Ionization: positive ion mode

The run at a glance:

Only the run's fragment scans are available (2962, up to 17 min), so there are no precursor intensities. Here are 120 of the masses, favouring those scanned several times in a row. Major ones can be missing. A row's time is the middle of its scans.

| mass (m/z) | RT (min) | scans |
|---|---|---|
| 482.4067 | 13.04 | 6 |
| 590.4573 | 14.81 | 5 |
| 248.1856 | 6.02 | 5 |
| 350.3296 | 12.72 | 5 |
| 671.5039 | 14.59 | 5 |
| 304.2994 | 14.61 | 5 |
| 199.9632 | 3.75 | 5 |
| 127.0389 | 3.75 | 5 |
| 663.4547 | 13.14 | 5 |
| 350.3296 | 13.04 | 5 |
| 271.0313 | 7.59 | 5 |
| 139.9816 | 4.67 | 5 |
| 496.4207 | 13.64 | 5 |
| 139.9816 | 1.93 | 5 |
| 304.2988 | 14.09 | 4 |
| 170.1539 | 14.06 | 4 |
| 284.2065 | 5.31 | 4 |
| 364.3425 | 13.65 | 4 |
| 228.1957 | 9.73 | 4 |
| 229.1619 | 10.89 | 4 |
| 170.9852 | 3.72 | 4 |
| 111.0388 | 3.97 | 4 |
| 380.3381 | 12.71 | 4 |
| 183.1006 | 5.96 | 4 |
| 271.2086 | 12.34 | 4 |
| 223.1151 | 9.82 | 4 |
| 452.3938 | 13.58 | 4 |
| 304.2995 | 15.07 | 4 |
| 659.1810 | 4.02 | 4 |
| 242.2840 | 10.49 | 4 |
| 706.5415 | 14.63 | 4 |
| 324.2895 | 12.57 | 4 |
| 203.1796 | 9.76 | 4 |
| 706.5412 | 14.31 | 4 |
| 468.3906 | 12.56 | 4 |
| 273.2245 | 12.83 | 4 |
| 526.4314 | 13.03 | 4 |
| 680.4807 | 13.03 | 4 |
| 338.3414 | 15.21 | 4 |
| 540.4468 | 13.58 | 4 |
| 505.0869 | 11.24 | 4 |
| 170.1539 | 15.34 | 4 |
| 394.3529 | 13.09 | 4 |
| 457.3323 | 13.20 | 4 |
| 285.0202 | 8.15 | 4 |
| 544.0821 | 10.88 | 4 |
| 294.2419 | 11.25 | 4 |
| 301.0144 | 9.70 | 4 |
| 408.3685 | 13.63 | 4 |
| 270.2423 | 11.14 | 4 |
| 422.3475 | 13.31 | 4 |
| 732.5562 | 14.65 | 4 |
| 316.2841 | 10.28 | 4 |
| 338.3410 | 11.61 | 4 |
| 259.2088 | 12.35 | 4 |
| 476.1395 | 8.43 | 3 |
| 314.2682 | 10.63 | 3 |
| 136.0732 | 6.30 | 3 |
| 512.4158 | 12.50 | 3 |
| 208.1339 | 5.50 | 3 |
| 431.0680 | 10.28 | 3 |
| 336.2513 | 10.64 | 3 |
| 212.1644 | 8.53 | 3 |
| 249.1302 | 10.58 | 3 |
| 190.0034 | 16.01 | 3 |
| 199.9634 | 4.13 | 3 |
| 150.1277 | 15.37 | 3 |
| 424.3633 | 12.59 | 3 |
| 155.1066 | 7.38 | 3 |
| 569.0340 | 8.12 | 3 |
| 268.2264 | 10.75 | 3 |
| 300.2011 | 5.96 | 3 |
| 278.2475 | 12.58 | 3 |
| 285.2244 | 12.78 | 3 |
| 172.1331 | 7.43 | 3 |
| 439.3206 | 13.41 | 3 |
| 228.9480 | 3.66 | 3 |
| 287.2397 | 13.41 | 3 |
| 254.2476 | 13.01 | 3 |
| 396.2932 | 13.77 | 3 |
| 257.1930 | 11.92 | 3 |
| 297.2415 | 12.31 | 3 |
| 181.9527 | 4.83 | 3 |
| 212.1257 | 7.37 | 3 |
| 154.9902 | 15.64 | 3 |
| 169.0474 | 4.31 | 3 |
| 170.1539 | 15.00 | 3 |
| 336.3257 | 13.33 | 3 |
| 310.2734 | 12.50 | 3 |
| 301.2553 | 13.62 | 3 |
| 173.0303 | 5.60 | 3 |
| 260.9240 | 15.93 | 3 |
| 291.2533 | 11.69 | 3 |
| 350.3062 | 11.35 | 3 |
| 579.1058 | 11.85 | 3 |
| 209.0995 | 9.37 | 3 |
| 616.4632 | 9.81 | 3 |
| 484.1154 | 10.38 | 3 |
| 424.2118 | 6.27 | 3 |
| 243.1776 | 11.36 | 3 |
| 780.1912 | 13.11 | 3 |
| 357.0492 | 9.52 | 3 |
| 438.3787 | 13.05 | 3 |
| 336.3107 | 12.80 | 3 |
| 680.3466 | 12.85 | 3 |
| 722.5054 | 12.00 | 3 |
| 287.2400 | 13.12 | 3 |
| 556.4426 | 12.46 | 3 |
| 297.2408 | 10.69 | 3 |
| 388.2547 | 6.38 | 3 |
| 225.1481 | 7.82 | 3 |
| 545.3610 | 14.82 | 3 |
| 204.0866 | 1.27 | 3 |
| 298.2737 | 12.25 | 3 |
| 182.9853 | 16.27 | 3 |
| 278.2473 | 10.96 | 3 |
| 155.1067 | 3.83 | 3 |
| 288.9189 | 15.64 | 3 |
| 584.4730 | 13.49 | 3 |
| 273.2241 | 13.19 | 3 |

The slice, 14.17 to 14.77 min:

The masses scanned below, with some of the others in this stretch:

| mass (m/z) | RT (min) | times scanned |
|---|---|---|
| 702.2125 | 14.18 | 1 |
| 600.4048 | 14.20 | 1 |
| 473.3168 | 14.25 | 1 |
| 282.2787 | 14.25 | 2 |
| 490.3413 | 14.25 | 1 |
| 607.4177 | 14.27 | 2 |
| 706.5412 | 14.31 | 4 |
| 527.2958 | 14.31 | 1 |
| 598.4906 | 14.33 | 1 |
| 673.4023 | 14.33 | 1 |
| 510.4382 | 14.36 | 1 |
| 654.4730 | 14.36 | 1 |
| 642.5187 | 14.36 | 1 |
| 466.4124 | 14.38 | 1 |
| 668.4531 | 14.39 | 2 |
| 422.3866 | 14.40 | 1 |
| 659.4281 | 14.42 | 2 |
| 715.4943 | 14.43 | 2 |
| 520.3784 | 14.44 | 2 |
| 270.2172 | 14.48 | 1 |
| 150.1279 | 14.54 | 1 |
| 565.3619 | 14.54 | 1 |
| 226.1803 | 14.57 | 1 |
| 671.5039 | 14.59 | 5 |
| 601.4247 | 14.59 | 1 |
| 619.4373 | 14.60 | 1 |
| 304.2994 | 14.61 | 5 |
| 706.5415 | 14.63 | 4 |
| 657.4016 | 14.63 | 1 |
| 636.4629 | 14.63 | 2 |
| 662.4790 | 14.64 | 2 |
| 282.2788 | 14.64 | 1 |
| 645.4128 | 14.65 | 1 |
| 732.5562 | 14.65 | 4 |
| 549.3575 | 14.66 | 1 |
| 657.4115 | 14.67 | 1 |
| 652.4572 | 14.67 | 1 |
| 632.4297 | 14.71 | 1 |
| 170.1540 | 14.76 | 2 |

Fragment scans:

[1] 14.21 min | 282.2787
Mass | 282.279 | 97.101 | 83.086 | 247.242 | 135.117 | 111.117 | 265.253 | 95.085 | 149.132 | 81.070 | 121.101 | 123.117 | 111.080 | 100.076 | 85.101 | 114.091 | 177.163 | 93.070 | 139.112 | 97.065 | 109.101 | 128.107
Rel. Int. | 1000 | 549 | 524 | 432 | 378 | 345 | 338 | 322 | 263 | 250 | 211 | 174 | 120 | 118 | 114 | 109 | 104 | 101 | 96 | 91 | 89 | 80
Tentatively the lipid FA 18:1 amide (C18H35NO, [M+H]+). Confidence 0.52.
Fragment ions: 282.279 precursor; 265.253 C18H33O+ loss of NH3; 247.242 C18H31+ loss of H2O + NH3; 149.132 C11H17+; 139.112 C9H15O+; 135.117 C10H15+; 128.107 C7H14NO+; 123.117 C9H15+; 121.101 C9H13+; 114.091 C6H12NO+; 111.117 C8H15+; 111.080 C7H11O+; 109.101 C8H13+; 100.076 C5H10NO+; 97.101 C7H13+; 97.065 C6H9O+; 95.085 C7H11+; 93.070 C7H9+; 85.101 C6H13+; 83.086 C6H11+; 81.070 C6H9+

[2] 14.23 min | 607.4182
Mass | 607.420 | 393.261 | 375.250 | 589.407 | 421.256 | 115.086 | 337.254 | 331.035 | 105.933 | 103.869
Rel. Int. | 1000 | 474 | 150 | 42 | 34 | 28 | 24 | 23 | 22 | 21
Ion C33H60NaO8+, likely [M+Na]+ of C33H60O8; structure open. Confidence 0.93.
Fragment ions: 607.420 precursor; 589.407 C33H58NaO7+ loss of H2O; 421.256 C22H38NaO6+; 375.250 C21H36NaO4+
Possible structures for C33H60O8 [M+Na]+ (probability): Antibiotic X 14889A, CCC(C(=O)C(C)C(O)C(C)C1OC(O)(CC)C(C)CC1C)C1OC(C)(C2(O)OC(CC)(C(C)O)CC2C)CC1C 48%; none of these 52%

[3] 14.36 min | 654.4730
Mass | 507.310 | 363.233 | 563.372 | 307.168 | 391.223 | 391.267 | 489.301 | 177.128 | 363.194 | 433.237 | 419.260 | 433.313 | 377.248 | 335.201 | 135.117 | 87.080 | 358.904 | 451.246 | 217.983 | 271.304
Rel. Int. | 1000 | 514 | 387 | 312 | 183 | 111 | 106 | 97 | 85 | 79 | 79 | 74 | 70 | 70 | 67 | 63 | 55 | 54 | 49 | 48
Ion formula probably C40H64NO6+. This ion alone may not settle the call. Some main peaks are unassigned, so the spectrum may be mixed.

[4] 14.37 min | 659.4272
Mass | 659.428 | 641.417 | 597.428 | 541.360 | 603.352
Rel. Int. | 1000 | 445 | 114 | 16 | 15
Ion formula probably C40H60NaO6+. Confidence 0.74.
Fragment ions: 659.428 precursor; 641.417 C40H58NaO5+ loss of H2O; 597.428 C39H58NaO3+ loss of CH2O3

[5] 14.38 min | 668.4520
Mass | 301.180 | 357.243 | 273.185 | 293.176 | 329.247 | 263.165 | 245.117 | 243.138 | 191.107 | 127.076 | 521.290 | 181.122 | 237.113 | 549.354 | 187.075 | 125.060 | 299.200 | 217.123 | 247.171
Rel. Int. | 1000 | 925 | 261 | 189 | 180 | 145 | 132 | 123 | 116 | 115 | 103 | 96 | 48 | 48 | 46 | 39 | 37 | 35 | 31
Candidate ion formulas, none certain: C40H62NO7+ 0.20. By mass alone: 127.076 C7H11O2+.

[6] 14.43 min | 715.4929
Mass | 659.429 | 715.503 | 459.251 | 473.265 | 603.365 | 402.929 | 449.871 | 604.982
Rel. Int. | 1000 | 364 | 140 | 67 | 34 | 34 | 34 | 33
Candidate ion formulas, none certain: C39H72O9P+ 0.16. Mass differences fit C4H8 to 659.429.

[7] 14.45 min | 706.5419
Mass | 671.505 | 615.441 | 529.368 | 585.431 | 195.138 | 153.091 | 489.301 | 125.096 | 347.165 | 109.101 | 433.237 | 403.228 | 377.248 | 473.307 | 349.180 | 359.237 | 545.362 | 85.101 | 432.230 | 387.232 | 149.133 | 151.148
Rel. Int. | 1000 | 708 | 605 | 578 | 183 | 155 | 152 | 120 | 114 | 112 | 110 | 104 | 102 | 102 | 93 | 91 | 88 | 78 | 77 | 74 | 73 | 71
Ion formula probably C45H72NO5+. Some main peaks are unassigned, so the spectrum may be mixed.

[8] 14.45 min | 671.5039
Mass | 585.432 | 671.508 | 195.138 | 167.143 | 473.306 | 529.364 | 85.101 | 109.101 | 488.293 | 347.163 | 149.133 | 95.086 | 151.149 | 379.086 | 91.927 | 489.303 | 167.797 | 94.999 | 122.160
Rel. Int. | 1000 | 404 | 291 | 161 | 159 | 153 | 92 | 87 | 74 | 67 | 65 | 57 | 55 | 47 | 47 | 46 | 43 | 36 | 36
Candidate ion formulas, none certain: C45H67O4+ 0.23; C36H72NaO9+ 0.11. By mass alone: 151.149 C11H19+, 149.133 C11H17+, 109.101 C8H13+, 95.086 C7H11+, 85.101 C6H13+.

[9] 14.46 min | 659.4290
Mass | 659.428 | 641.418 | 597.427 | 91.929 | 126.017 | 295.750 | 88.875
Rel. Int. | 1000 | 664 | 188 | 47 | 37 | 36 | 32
Ion formula probably C40H60NaO6+. Confidence 0.74.
Fragment ions: 659.428 precursor; 641.418 C40H58NaO5+ loss of H2O; 597.427 C39H58NaO3+ loss of CH2O3

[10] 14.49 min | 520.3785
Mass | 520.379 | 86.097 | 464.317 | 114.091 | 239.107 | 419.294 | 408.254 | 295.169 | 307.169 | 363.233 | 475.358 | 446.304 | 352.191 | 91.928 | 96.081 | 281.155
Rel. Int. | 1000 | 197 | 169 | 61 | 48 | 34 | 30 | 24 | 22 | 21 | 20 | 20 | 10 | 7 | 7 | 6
Ion formula probably C34H50NO3+. Confidence 0.64.
Fragment ions: 520.379 precursor; 475.358 C33H47O2+ loss of CH3NO; 464.317 C30H42NO3+ loss of C4H8; 446.304 C30H40NO2+ loss of C4H10O; 419.294 C29H39O2+; 408.254 C26H34NO3+; 363.233 C25H31O2+; 352.191 C22H26NO3+; 307.169 C21H23O2+; 295.169 C20H23O2+; 239.107 C16H15O2+; 114.091 C6H12NO+; 86.097 C5H12N+

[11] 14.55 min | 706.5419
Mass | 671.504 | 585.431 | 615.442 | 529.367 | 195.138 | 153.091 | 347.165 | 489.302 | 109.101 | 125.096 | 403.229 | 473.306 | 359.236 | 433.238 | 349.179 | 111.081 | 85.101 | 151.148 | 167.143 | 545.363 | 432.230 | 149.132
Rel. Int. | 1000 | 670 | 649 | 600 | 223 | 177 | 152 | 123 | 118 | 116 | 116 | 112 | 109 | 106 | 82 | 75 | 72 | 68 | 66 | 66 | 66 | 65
Ion formula probably C45H72NO5+. Some main peaks are unassigned, so the spectrum may be mixed.

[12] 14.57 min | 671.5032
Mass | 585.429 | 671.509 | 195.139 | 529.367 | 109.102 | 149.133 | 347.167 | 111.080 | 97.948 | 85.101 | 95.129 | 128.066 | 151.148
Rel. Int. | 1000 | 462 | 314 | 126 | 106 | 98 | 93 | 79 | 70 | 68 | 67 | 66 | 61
By mass alone: 151.148 C11H19+, 149.133 C11H17+, 109.102 C8H13+, 85.101 C6H13+.

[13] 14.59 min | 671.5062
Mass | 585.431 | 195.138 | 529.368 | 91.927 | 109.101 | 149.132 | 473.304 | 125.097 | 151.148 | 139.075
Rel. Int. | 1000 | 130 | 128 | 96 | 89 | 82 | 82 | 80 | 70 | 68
Candidate ion formulas, none certain: C36H72NaO9+ 0.19. By mass alone: 151.148 C11H19+, 149.132 C11H17+, 125.097 C8H13O+, 109.101 C8H13+.

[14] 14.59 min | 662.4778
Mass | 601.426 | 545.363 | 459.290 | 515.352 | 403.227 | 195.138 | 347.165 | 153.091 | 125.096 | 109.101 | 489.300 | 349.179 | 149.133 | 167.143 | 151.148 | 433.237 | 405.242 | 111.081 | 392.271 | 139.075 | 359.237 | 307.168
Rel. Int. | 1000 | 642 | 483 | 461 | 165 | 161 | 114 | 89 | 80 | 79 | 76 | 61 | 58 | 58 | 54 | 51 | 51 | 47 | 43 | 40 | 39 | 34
Ion formula probably C42H64NO5+. Confidence 0.51.
Fragment ions: 601.426 C40H57O4+ loss of C2H7NO; 545.363 C36H49O4+; 515.352 C35H47O3+; 489.300 C32H41O4+; 459.290 C31H39O3+; 433.237 C28H33O4+; 405.242 C27H33O3+; 403.227 C27H31O3+; 349.179 C23H25O3+; 347.165 C23H23O3+; 195.138 C12H19O2+; 167.143 C11H19O+; 153.091 C9H13O2+; 151.148 C11H19+; 149.133 C11H17+; 125.096 C8H13O+; 111.081 C7H11O+; 109.101 C8H13+

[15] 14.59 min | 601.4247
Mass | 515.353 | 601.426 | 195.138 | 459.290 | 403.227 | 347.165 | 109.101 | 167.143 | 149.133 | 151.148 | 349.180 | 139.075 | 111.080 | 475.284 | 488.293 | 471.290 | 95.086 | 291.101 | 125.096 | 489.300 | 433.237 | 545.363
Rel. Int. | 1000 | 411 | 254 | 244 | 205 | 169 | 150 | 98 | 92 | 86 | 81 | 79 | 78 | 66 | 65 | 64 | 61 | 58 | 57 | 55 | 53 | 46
Ion formula probably C40H57O4+. Confidence 0.81.
Fragment ions: 601.426 precursor; 545.363 C36H49O4+ loss of C4H8; 515.353 C35H47O3+ loss of C5H10O; 489.300 C32H41O4+; 475.284 C31H39O4+; 471.290 C32H39O3+; 459.290 C31H39O3+; 433.237 C28H33O4+; 403.227 C27H31O3+; 349.180 C23H25O3+; 347.165 C23H23O3+; 291.101 C19H15O3+; 195.138 C12H19O2+; 167.143 C11H19O+; 151.148 C11H19+; 149.133 C11H17+; 139.075 C8H11O2+; 125.096 C8H13O+; 111.080 C7H11O+; 109.101 C8H13+; 95.086 C7H11+

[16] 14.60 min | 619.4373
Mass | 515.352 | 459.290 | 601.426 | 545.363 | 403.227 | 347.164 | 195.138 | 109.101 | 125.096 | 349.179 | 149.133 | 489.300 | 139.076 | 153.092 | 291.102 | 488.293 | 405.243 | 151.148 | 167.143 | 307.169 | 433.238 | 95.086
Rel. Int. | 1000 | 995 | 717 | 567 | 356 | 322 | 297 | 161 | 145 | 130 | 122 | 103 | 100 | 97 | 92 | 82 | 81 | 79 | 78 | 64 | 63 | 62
Ion formula probably C40H59O5+. Confidence 0.63.
Fragment ions: 601.426 C40H57O4+ loss of H2O; 545.363 C36H49O4+ loss of C4H10O; 515.352 C35H47O3+; 489.300 C32H41O4+; 459.290 C31H39O3+; 433.238 C28H33O4+; 405.243 C27H33O3+; 403.227 C27H31O3+; 349.179 C23H25O3+; 347.164 C23H23O3+; 307.169 C21H23O2+; 291.102 C19H15O3+; 195.138 C12H19O2+; 167.143 C11H19O+; 153.092 C9H13O2+; 151.148 C11H19+; 149.133 C11H17+; 139.076 C8H11O2+; 125.096 C8H13O+; 109.101 C8H13+; 95.086 C7H11+

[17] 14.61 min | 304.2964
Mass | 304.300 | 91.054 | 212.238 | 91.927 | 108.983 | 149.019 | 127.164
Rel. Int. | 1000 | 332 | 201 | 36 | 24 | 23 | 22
Candidate ion formulas, none certain: C16H38N3O2+ 0.18. By mass alone: 91.054 C7H7+. Often a marker: 91.054 (benzyl or tropylium); isomers are possible.

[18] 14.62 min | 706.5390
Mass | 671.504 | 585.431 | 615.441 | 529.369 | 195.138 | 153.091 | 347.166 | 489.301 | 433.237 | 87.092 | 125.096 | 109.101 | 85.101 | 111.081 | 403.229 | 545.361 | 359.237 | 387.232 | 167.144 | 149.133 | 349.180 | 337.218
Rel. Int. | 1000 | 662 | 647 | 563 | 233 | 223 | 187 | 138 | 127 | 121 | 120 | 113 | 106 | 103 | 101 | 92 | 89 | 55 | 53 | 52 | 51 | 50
Ion formula probably C45H72NO5+. Some main peaks are unassigned, so the spectrum may be mixed.

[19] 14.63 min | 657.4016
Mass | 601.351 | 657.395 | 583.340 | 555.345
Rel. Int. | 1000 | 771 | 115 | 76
Candidate ion formulas, none certain: C38H57O9+ 0.14.

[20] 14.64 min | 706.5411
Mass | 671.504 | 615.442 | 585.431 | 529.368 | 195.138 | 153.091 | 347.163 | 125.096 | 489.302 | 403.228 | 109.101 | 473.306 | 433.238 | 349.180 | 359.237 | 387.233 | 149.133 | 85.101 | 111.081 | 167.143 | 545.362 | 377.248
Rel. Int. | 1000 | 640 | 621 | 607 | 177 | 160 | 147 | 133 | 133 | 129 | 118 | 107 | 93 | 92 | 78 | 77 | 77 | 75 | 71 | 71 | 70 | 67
Ion formula probably C45H72NO5+. Some main peaks are unassigned, so the spectrum may be mixed.

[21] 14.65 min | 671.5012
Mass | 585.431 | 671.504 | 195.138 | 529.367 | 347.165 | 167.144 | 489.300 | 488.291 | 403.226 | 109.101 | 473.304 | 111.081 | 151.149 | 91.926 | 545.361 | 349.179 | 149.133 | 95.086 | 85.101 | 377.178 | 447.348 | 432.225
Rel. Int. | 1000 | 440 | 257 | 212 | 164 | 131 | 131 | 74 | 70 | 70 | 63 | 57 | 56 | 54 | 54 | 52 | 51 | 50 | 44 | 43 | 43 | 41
Candidate ion formulas, none certain: C38H72O7P+ 0.68. The first would be C38H71O7P as [M+H]+. Assuming C38H72O7P+: fragments: 585.431 C33H62O6P+, 545.361 C29H54O7P+, 529.367 C29H54O6P+, 489.300 C25H46O7P+, 473.304 C25H46O6P+, 447.348 C28H47O4+, 403.226 C20H36O6P+, 195.138 C12H19O2+, 167.144 C11H19O+, 151.149 C11H19+, 149.133 C11H17+, 111.081 C7H11O+, 109.101 C8H13+, 95.086 C7H11+, 85.101 C6H13+.

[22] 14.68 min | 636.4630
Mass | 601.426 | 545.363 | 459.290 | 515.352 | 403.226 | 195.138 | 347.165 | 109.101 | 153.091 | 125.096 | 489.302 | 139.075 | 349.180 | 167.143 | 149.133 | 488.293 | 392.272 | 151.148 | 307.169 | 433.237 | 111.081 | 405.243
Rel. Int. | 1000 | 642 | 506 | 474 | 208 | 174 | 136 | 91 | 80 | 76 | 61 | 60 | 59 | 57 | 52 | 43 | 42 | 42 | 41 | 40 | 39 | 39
Ion C40H62NO5+, likely [M+NH4]+ of C40H58O5; structure open. Some main peaks are unassigned, so the spectrum may be mixed.

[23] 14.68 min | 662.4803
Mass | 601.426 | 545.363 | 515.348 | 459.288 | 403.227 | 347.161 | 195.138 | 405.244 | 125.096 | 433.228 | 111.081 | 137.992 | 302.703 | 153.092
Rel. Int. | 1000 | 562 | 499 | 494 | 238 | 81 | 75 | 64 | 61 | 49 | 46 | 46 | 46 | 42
Ion formula probably C42H64NO5+. Confidence 0.51.
Fragment ions: 601.426 C40H57O4+ loss of C2H7NO; 545.363 C36H49O4+; 459.288 C31H39O3+; 405.244 C27H33O3+; 403.227 C27H31O3+; 195.138 C12H19O2+; 153.092 C9H13O2+; 125.096 C8H13O+; 111.081 C7H11O+

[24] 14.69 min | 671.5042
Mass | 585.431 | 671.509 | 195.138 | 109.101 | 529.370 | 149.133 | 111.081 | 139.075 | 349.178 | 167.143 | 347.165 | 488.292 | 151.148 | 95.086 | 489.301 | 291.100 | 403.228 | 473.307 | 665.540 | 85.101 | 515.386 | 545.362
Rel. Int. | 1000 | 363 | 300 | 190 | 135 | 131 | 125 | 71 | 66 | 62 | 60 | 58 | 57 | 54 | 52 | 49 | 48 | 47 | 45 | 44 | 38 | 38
Candidate ion formulas, none certain: C45H67O4+ 0.21. By mass alone: 167.143 C11H19O+, 151.148 C11H19+, 149.133 C11H17+, 111.081 C7H11O+, 109.101 C8H13+, 95.086 C7H11+.

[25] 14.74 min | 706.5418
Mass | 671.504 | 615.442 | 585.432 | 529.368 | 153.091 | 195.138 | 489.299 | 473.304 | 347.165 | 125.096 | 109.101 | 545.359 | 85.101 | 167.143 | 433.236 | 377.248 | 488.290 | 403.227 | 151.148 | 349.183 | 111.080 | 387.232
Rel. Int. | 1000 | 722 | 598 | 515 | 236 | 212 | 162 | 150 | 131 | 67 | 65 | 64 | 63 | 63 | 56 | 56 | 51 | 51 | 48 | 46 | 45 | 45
Ion formula probably C45H72NO5+. Some main peaks are unassigned, so the spectrum may be mixed.

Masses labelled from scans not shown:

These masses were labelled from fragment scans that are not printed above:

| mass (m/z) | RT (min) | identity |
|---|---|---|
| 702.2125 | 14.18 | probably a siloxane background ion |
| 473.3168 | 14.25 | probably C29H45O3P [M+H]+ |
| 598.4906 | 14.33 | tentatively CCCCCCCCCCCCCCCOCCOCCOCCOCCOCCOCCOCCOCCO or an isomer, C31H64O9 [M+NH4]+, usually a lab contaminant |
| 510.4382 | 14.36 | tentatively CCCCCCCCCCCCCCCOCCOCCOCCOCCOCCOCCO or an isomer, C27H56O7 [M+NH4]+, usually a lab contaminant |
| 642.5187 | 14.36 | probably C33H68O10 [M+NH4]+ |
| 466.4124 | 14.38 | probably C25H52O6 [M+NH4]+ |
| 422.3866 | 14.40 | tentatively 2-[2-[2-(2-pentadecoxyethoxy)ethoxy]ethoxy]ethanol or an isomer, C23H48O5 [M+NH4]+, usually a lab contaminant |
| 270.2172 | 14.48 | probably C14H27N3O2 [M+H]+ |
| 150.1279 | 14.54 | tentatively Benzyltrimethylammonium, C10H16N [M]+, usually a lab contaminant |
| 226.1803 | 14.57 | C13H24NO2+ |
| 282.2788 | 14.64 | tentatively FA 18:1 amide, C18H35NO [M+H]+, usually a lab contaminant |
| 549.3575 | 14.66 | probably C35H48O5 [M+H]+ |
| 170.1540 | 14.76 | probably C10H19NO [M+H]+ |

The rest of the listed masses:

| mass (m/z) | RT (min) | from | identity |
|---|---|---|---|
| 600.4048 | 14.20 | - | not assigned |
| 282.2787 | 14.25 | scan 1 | tentatively FA 18:1 amide, C18H35NO [M+H]+, usually a lab contaminant |
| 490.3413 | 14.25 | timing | probably [M+NH4]+ of the molecule that gives 473.3168 (C29H45O3P) |
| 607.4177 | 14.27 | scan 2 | probably C33H60O8 [M+Na]+ |
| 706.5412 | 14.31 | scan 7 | tentatively C45H72NO5+ (the spectrum may be mixed) |
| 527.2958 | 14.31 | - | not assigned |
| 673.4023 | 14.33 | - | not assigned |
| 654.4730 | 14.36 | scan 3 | tentatively C40H64NO6+ (the spectrum may be mixed) |
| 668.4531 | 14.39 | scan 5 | not assigned |
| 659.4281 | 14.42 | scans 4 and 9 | tentatively C40H60NaO6+ |
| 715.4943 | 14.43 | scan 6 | not assigned |
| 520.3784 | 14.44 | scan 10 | tentatively C34H50NO3+ |
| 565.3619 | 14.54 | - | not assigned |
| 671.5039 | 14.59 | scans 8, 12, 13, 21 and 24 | not assigned |
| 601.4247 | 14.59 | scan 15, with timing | probably [M+H-H2O]+ of the molecule that gives 636.4629 (C40H58O5) |
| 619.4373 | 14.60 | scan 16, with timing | probably [M+H]+ of the molecule that gives 636.4629 (C40H58O5) |
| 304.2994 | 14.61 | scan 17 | not assigned |
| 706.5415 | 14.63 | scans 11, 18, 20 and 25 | tentatively C45H72NO5+ (the spectrum may be mixed) |
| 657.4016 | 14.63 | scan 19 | not assigned |
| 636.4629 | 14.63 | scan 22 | probably C40H58O5 [M+NH4]+ (the spectrum may be mixed) |
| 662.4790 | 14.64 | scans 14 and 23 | tentatively C42H64NO5+ |
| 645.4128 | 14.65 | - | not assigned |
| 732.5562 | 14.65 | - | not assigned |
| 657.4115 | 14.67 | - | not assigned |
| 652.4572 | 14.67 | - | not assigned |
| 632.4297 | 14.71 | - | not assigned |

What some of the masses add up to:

- At 14.25 min, 2 masses probably come from one molecule, C29H45O3P: 473.3168 [M+H]+ and 490.3413 [M+NH4]+.
- At 14.63 min, 3 masses probably come from one molecule, C40H58O5: 636.4629 [M+NH4]+, 619.4373 [M+H]+ and 601.4247 [M+H-H2O]+.